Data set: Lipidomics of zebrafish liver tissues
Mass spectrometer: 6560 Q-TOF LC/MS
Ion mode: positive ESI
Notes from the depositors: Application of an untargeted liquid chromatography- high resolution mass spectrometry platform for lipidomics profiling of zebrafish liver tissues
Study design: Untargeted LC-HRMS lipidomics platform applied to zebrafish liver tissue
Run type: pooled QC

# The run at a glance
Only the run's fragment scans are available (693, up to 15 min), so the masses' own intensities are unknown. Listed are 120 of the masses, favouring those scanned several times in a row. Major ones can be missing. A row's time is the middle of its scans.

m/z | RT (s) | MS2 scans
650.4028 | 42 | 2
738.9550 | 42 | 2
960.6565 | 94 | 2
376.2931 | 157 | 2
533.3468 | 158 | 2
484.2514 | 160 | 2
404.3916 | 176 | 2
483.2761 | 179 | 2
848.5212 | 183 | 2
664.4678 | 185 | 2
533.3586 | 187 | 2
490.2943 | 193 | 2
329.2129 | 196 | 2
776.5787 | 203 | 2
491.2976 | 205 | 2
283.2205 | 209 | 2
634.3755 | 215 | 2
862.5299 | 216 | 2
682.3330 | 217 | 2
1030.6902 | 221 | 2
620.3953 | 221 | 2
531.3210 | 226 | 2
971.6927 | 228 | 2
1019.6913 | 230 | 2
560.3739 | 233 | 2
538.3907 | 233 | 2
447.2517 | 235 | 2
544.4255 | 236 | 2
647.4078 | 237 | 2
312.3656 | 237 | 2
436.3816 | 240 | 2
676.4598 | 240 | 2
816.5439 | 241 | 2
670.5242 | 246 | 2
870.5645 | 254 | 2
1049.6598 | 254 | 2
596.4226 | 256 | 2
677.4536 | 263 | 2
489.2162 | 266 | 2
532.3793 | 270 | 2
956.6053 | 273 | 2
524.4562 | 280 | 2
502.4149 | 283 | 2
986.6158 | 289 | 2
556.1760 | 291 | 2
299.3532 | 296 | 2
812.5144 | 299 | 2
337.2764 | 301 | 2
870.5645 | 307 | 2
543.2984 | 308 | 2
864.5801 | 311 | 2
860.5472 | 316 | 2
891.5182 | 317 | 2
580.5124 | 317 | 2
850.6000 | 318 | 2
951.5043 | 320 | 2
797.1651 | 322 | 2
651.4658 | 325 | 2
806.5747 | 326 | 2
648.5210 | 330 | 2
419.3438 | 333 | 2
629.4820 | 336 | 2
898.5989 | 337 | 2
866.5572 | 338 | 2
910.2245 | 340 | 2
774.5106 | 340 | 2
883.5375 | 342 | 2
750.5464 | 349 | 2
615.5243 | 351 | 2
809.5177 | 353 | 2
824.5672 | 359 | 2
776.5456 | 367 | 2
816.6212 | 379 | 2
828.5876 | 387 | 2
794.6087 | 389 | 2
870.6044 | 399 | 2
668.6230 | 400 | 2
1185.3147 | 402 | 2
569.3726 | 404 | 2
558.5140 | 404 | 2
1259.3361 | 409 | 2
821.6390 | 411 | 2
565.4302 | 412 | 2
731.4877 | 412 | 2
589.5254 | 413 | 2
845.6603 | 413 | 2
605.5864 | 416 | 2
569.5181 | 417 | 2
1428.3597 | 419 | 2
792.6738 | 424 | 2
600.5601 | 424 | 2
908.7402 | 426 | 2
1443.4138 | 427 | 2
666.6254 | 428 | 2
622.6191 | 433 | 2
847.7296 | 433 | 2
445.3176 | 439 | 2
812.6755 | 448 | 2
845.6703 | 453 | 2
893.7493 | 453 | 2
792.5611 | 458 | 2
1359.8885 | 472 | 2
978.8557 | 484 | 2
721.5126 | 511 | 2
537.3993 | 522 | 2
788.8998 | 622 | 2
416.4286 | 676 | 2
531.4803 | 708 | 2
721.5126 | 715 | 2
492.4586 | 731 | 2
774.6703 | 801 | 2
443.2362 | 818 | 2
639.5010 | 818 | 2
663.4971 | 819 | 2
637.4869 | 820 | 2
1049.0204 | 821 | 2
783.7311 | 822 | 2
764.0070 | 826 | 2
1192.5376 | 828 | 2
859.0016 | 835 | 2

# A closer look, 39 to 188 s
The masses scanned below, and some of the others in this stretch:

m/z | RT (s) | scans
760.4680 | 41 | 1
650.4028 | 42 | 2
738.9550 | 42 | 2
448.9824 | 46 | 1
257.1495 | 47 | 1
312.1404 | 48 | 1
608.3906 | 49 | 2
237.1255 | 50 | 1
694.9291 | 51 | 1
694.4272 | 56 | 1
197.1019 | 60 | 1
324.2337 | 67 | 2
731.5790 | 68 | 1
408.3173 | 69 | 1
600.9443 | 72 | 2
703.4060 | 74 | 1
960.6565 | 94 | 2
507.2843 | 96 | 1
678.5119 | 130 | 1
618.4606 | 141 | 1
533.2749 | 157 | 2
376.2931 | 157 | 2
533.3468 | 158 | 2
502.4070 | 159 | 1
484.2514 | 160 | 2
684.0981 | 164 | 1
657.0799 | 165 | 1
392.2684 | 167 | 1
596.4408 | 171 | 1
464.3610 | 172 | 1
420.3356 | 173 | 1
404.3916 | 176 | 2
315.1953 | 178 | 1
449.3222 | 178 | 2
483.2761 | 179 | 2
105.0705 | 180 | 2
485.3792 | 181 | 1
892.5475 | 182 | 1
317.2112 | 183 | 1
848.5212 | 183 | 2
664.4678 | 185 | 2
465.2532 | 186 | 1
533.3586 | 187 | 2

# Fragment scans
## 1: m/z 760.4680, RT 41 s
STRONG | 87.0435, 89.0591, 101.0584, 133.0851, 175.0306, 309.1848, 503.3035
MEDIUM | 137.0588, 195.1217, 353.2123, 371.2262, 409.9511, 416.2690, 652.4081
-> By mass alone: 89.0591 C4H9O2+, 87.0435 C4H7O2+. Possible markers: 89.0591 (polyethylene glycol unit). No confident formula. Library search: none.

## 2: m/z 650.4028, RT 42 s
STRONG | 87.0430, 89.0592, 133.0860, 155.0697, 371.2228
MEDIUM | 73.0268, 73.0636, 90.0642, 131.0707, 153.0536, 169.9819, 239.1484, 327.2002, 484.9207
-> Ion C28H60NO15+, likely [M+NH4]+ of C28H56O15; structure open.
Peak formulas, by exact mass: 87.0430: C4H7O2+ | 89.0592: C4H9O2+ | 131.0707: C6H11O3+ | 133.0860: C6H13O3+ | 153.0536: C8H9O3+ | 155.0697: C8H11O3+ | 239.1484: C10H23O6+ | 327.2002: C14H31O8+
Ranked candidates: COC(=O)CCOCCOCCOCCOCCOCCOCCOCCOCCOCCOCCOCCOCCO as [M+NH4]+, p=0.24 | CC(=O)OCCOCCOCCOCCOCCOCCOCCOCCOCCOCCOCCOCCOCCO as [M+NH4]+, p=0.09 | NOCCOCCOCCOCCOCCOCCOCCOCCOCCOCCOCCOCCOCCOCCO as [M+H]+, p=0.07 | O=CCOCCOCCOCCOCCOCCOCCOCCOCCOCCOCCOCCOCCOCCO as [M+NH4]+ (in silico), p=0.03 | none of these, p=0.57

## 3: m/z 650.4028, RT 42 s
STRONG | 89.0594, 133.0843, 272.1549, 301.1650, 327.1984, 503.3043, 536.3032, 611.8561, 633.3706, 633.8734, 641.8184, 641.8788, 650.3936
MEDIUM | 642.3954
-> The ion is C28H60NO15+. This scan alone may not settle the call.
Peak formulas, by exact mass: 89.0594: C4H9O2+ | 272.1549: C21H20+• | 301.1650: C15H25O6+ | 327.1984: C24H25N+• | 503.3043: C22H47O12+ (C6H13NO3 lost) | 536.3032: C25H46NO11+ | 633.3706: C28H57O15+ (NH3 lost) | 650.3936: C28H60NO15+ (precursor)

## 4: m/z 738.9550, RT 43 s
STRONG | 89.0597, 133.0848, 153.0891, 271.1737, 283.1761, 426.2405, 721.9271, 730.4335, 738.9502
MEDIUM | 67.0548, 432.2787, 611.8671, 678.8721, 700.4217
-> By mass alone: 89.0597 C4H9O2+, 67.0548 C5H7+. Possible markers: 89.0597 (polyethylene glycol unit). No confident formula. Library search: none.

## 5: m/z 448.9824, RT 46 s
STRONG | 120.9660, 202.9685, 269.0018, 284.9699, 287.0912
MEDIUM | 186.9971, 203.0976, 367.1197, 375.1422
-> Reads as inorganic or metal-containing ion.

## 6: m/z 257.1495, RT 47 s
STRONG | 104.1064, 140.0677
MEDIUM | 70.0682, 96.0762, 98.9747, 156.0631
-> The ion is C10H22N2NaO4+.
Peak formulas, by exact mass: 104.1064: C5H14NO+ (C5H8NNaO3 lost) | 140.0677: C5H11NNaO2+ (C5H11NO2 lost) | 156.0631: C5H11NNaO3+ (C5H11NO lost)

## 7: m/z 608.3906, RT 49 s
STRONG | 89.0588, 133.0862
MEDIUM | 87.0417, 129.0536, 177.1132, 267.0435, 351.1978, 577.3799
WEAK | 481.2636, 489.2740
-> Best structure, with high confidence: HO-PEG13-OH, OCCOCCOCCOCCOCCOCCOCCOCCOCCOCCOCCOCCOCCO (C26H54O14, [M+NH4]+). This scan alone may not settle the call.
Peak formulas, by exact mass: 89.0588: C4H9O2+ (piece *CCOCCO) | 129.0536: C6H9O3+ | 133.0862: C6H13O3+ (piece *CCOCCOCCO)
Ranked candidates for C26H54O14 [M+NH4]+: HO-PEG13-OH, OCCOCCOCCOCCOCCOCCOCCOCCOCCOCCOCCOCCOCCO, p=0.93 | none of these, p=0.07

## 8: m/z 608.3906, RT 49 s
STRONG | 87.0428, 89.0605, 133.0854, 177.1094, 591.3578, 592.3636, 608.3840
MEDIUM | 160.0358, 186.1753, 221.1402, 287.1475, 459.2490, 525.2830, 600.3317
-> The ion is C26H58NO14+. Likely class: Organooxygen compounds.
Peak formulas, by exact mass: 89.0605: C4H9O2+ | 133.0854: C6H13O3+ | 221.1402: C13H19NO2+• | 287.1475: C14H23O6+ | 591.3578: C26H55O14+ (NH3 lost) | 608.3840: C26H58NO14+ (precursor)

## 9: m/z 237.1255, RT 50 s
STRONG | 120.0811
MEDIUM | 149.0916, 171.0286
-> Ion C12H17N2O3+, likely [M+H]+ of C12H16N2O3; structure open.
Peak formulas, by exact mass: 120.0811: C8H10N+ (C4H7NO3 lost) | 149.0916: C5H13N2O3+ (C7H4 lost)

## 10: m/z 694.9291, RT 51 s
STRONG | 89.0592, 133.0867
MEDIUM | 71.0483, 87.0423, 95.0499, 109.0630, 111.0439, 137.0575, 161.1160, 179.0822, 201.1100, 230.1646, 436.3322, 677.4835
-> By mass alone: 133.0867 C6H13O3+, 95.0499 C6H7O+, 89.0592 C4H9O2+. Possible markers: 133.0867 (polyethylene glycol unit), 89.0592 (polyethylene glycol unit). No confident formula. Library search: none.

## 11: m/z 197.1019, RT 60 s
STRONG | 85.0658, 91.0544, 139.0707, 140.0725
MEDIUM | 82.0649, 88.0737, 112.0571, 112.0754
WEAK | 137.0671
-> By mass alone: 82.0649 C5H8N+. No confident formula. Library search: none.

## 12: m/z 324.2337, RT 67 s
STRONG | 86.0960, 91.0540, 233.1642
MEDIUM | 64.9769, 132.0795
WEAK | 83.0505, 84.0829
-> By mass alone: 91.0540 C7H7+, 86.0960 C5H12N+. Possible markers: 91.0540 (benzyl or tropylium), 86.0960 (leucine or isoleucine immonium). No confident formula. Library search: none.

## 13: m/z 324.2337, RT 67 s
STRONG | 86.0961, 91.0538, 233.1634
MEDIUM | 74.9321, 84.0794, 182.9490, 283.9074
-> By mass alone: 91.0538 C7H7+, 86.0961 C5H12N+. Possible markers: 91.0538 (benzyl or tropylium), 86.0961 (leucine or isoleucine immonium). Tentative formulas, best first: C22H30NO+, score 0.37. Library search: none.

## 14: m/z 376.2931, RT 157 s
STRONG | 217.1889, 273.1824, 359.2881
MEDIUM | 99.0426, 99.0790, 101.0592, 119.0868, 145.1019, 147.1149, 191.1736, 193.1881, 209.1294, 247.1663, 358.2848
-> By mass alone: 145.1019 C11H13+. No confident formula. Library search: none.

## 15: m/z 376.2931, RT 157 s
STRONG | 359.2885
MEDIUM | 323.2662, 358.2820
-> No confident formula. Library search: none.

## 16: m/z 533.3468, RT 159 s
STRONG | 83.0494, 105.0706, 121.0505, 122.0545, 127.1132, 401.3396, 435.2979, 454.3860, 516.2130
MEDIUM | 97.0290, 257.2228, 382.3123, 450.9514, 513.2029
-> By mass alone: 105.0706 C8H9+, 97.0290 C5H5O2+, 83.0494 C5H7O+. No confident formula. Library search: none.

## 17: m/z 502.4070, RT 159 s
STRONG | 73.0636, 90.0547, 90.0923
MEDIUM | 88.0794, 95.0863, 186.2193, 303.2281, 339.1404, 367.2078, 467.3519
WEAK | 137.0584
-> By mass alone: 95.0863 C7H11+, 90.0923 C4H12NO+, 90.0547 C3H8NO2+. No confident formula. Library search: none.

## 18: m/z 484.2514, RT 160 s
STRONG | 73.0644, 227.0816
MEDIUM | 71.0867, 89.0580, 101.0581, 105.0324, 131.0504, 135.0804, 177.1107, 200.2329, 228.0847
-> Best ion formula, uncertain: C25H39ClNO6+. This scan alone may not settle the call.
Peak formulas, by exact mass: 73.0644: C4H9O+ | 105.0324: C7H5O+ | 135.0804: C9H11O+ | 227.0816: C12H16ClO2+
Ranked candidates for C25H35ClO6 [M+NH4]+: CC(C)(c1ccc(OCC(O)CCl)cc1)c1ccc(OCC(O)COCCCCO)cc1, p=0.14 | COCC(C)OCC(O)COc1ccc(C(C)(C)c2ccc(OCC(O)CCl)cc2)cc1 (in silico), p=0.07 | none of these, p=0.79

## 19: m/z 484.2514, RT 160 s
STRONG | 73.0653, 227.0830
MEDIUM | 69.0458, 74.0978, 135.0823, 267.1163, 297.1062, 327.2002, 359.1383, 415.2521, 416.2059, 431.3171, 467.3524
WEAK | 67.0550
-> By mass alone: 73.0653 C4H9O+. Tentative formulas, best first: C23H38N3O6S+, score 0.29. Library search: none.

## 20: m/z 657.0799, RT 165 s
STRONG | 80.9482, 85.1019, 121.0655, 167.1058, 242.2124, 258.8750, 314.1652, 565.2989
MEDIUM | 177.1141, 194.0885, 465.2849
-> By mass alone: 121.0655 C8H9O+, 85.1019 C6H13+. No confident formula. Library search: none.

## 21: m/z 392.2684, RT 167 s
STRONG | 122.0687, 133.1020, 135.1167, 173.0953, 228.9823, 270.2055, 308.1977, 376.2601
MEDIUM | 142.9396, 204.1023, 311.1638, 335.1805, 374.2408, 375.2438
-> Tentative formulas, best first: C19H38NO7+, score 0.65. Top candidate: [M+NH4]+ of C19H34O7. Under C19H38NO7+: assigned product ions: 270.2055 C15H28NO3+, 204.1023 C12H14NO2+, 173.0953 C12H13O+, 135.1167 C10H15+, 133.1020 C10H13+. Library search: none.

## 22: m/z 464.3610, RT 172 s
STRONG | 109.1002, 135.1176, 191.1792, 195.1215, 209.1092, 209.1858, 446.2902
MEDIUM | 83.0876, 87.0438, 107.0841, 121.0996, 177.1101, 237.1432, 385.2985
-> By mass alone: 135.1176 C10H15+, 87.0438 C4H7O2+. No confident formula. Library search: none.

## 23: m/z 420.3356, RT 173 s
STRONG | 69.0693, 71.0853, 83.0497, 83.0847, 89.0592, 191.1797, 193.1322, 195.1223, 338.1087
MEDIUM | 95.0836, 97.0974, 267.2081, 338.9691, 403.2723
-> Best ion formula, uncertain: C22H46NO6+.
Peak formulas, by exact mass: 69.0693: C5H9+ | 71.0853: C5H11+ | 83.0497: C5H7O+ | 83.0847: C6H11+ | 191.1797: C14H23+ | 195.1223: C8H19O5+
Ranked candidates for C22H42O6 [M+NH4]+: Span 40, CCCCCCCCCCCCCCCC(=O)OCC(O)C1OCC(O)C1O, p=0.24 | none of these, p=0.76

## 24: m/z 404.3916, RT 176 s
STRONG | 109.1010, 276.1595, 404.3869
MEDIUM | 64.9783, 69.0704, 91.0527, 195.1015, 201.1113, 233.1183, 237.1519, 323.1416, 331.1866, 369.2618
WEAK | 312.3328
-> By mass alone: 109.1010 C8H13+, 69.0704 C5H9+. No confident formula. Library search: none.

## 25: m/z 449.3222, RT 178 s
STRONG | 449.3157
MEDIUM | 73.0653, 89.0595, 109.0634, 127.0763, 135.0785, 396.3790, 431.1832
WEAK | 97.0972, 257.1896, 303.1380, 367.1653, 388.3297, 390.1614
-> By mass alone: 127.0763 C7H11O2+, 89.0595 C4H9O2+, 73.0653 C4H9O+. Possible markers: 89.0595 (polyethylene glycol unit). No confident formula. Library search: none.

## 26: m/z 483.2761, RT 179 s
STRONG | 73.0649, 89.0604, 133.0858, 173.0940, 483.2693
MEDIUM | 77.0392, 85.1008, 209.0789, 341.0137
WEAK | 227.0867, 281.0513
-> Best ion formula, uncertain: C27H40NaO6+. Another ion of the same compound would help confirm this.
Peak formulas, by exact mass: 73.0649: C4H9O+ | 77.0392: C6H5+ | 85.1008: C6H13+ | 173.0940: C10H14NaO+ | 209.0789: C9H14NaO4+ | 227.0867: C18H11+ | 483.2693: C27H40NaO6+ (precursor)

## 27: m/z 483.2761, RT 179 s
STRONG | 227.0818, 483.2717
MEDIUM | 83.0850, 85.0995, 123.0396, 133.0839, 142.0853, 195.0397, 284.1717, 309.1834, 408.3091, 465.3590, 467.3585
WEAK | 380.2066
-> Best ion formula, uncertain: C27H40NaO6+. Another ion of the same compound would help confirm this.

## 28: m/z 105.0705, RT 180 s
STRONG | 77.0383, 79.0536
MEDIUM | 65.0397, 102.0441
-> The ion is C8H9+.
Peak formulas, by exact mass: 77.0383: C6H5+ (C2H4 lost) | 79.0536: C6H7+ (C2H2 lost)

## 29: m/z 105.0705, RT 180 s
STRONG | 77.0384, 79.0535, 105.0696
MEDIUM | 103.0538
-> The ion is C8H9+.
Peak formulas, by exact mass: 77.0384: C6H5+ (C2H4 lost) | 79.0535: C6H7+ (C2H2 lost) | 105.0696: C8H9+ (precursor)

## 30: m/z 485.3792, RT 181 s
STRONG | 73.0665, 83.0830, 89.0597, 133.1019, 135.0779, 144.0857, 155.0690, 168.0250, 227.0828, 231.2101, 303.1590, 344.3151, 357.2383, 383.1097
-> By mass alone: 133.1019 C10H13+, 89.0597 C4H9O2+. Possible markers: 89.0597 (polyethylene glycol unit). No confident formula. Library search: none.

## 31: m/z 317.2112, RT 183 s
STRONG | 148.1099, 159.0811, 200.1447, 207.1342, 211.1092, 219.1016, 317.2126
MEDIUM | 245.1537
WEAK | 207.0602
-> Best ion formula, uncertain: C20H29O3+. This scan alone may not settle the call.

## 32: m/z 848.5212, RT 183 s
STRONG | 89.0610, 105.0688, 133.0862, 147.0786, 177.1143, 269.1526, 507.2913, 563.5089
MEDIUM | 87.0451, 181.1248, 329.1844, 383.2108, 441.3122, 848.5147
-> By mass alone: 133.0862 C6H13O3+, 87.0451 C4H7O2+. Possible markers: 133.0862 (polyethylene glycol unit). No confident formula. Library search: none.

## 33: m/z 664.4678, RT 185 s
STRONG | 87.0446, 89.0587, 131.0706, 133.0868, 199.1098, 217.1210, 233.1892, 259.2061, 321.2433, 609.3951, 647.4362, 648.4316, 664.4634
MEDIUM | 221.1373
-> Best ion formula, uncertain: C34H66NO11+.
Peak formulas, by exact mass: 87.0446: C4H7O2+ | 89.0587: C4H9O2+ | 131.0706: C6H11O3+ | 133.0868: C6H13O3+ | 217.1210: C14H17O2+ | 221.1373: C10H21O5+ | 233.1892: C16H25O+ | 259.2061: C18H27O+ | 321.2433: C20H33O3+ | 647.4362: C34H63O11+ (NH3 lost) | 648.4316: C33H62NO11+ (CH4 lost) | 664.4634: C34H66NO11+ (precursor)

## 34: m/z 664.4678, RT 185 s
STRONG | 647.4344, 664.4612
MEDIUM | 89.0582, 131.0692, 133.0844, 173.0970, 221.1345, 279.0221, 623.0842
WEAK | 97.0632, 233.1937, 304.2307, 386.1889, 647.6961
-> Best ion formula, uncertain: C34H66NO11+. This scan alone may not settle the call.

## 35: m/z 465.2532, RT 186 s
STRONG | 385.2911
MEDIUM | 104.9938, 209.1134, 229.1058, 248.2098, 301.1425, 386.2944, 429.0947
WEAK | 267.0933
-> Ion C20H42NaO8S+, likely [M+Na]+ of C20H42O8S; structure open.
Peak formulas, by exact mass: 301.1425: C13H26NaO4S+ (C7H16O4 lost) | 385.2911: C20H42NaO5+ (SO3 lost)
Ranked candidates for C20H42O8S [M+Na]+: CCCCCCCCCCCCOCCOCCOCCOCCOS(=O)(=O)O, p=0.23 | none of these, p=0.77

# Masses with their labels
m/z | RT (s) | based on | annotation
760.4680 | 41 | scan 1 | unassigned
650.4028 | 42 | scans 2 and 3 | probably C28H56O15 [M+NH4]+
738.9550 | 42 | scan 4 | unassigned
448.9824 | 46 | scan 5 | probably an inorganic or metal-containing ion
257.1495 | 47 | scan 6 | C10H22N2NaO4+
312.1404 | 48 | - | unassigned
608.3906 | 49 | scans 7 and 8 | likely HO-PEG13-OH, C26H54O14 [M+NH4]+, usually a lab contaminant
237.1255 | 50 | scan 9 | probably C12H16N2O3 [M+H]+
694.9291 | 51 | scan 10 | unassigned
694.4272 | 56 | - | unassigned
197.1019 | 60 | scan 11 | unassigned
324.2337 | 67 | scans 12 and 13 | unassigned
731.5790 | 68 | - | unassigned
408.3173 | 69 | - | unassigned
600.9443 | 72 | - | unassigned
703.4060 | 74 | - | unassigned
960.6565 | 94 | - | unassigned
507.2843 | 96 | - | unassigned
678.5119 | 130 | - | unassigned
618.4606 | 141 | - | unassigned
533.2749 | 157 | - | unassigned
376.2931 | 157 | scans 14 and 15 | unassigned
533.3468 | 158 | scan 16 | unassigned
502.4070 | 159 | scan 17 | unassigned
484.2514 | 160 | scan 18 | tentatively C25H39ClNO6+
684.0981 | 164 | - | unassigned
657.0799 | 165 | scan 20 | unassigned
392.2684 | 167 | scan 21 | unassigned
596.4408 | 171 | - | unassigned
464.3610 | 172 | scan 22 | unassigned
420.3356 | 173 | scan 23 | tentatively C22H46NO6+
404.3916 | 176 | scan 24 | unassigned
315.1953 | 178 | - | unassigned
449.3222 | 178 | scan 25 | unassigned
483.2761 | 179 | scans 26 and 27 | tentatively C27H40NaO6+
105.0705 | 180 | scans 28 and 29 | C8H9+
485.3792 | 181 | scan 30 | unassigned
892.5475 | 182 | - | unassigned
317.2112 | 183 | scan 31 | tentatively C20H29O3+
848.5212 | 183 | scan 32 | unassigned
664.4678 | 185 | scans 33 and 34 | tentatively C34H66NO11+
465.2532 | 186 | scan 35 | probably C20H42O8S [M+Na]+
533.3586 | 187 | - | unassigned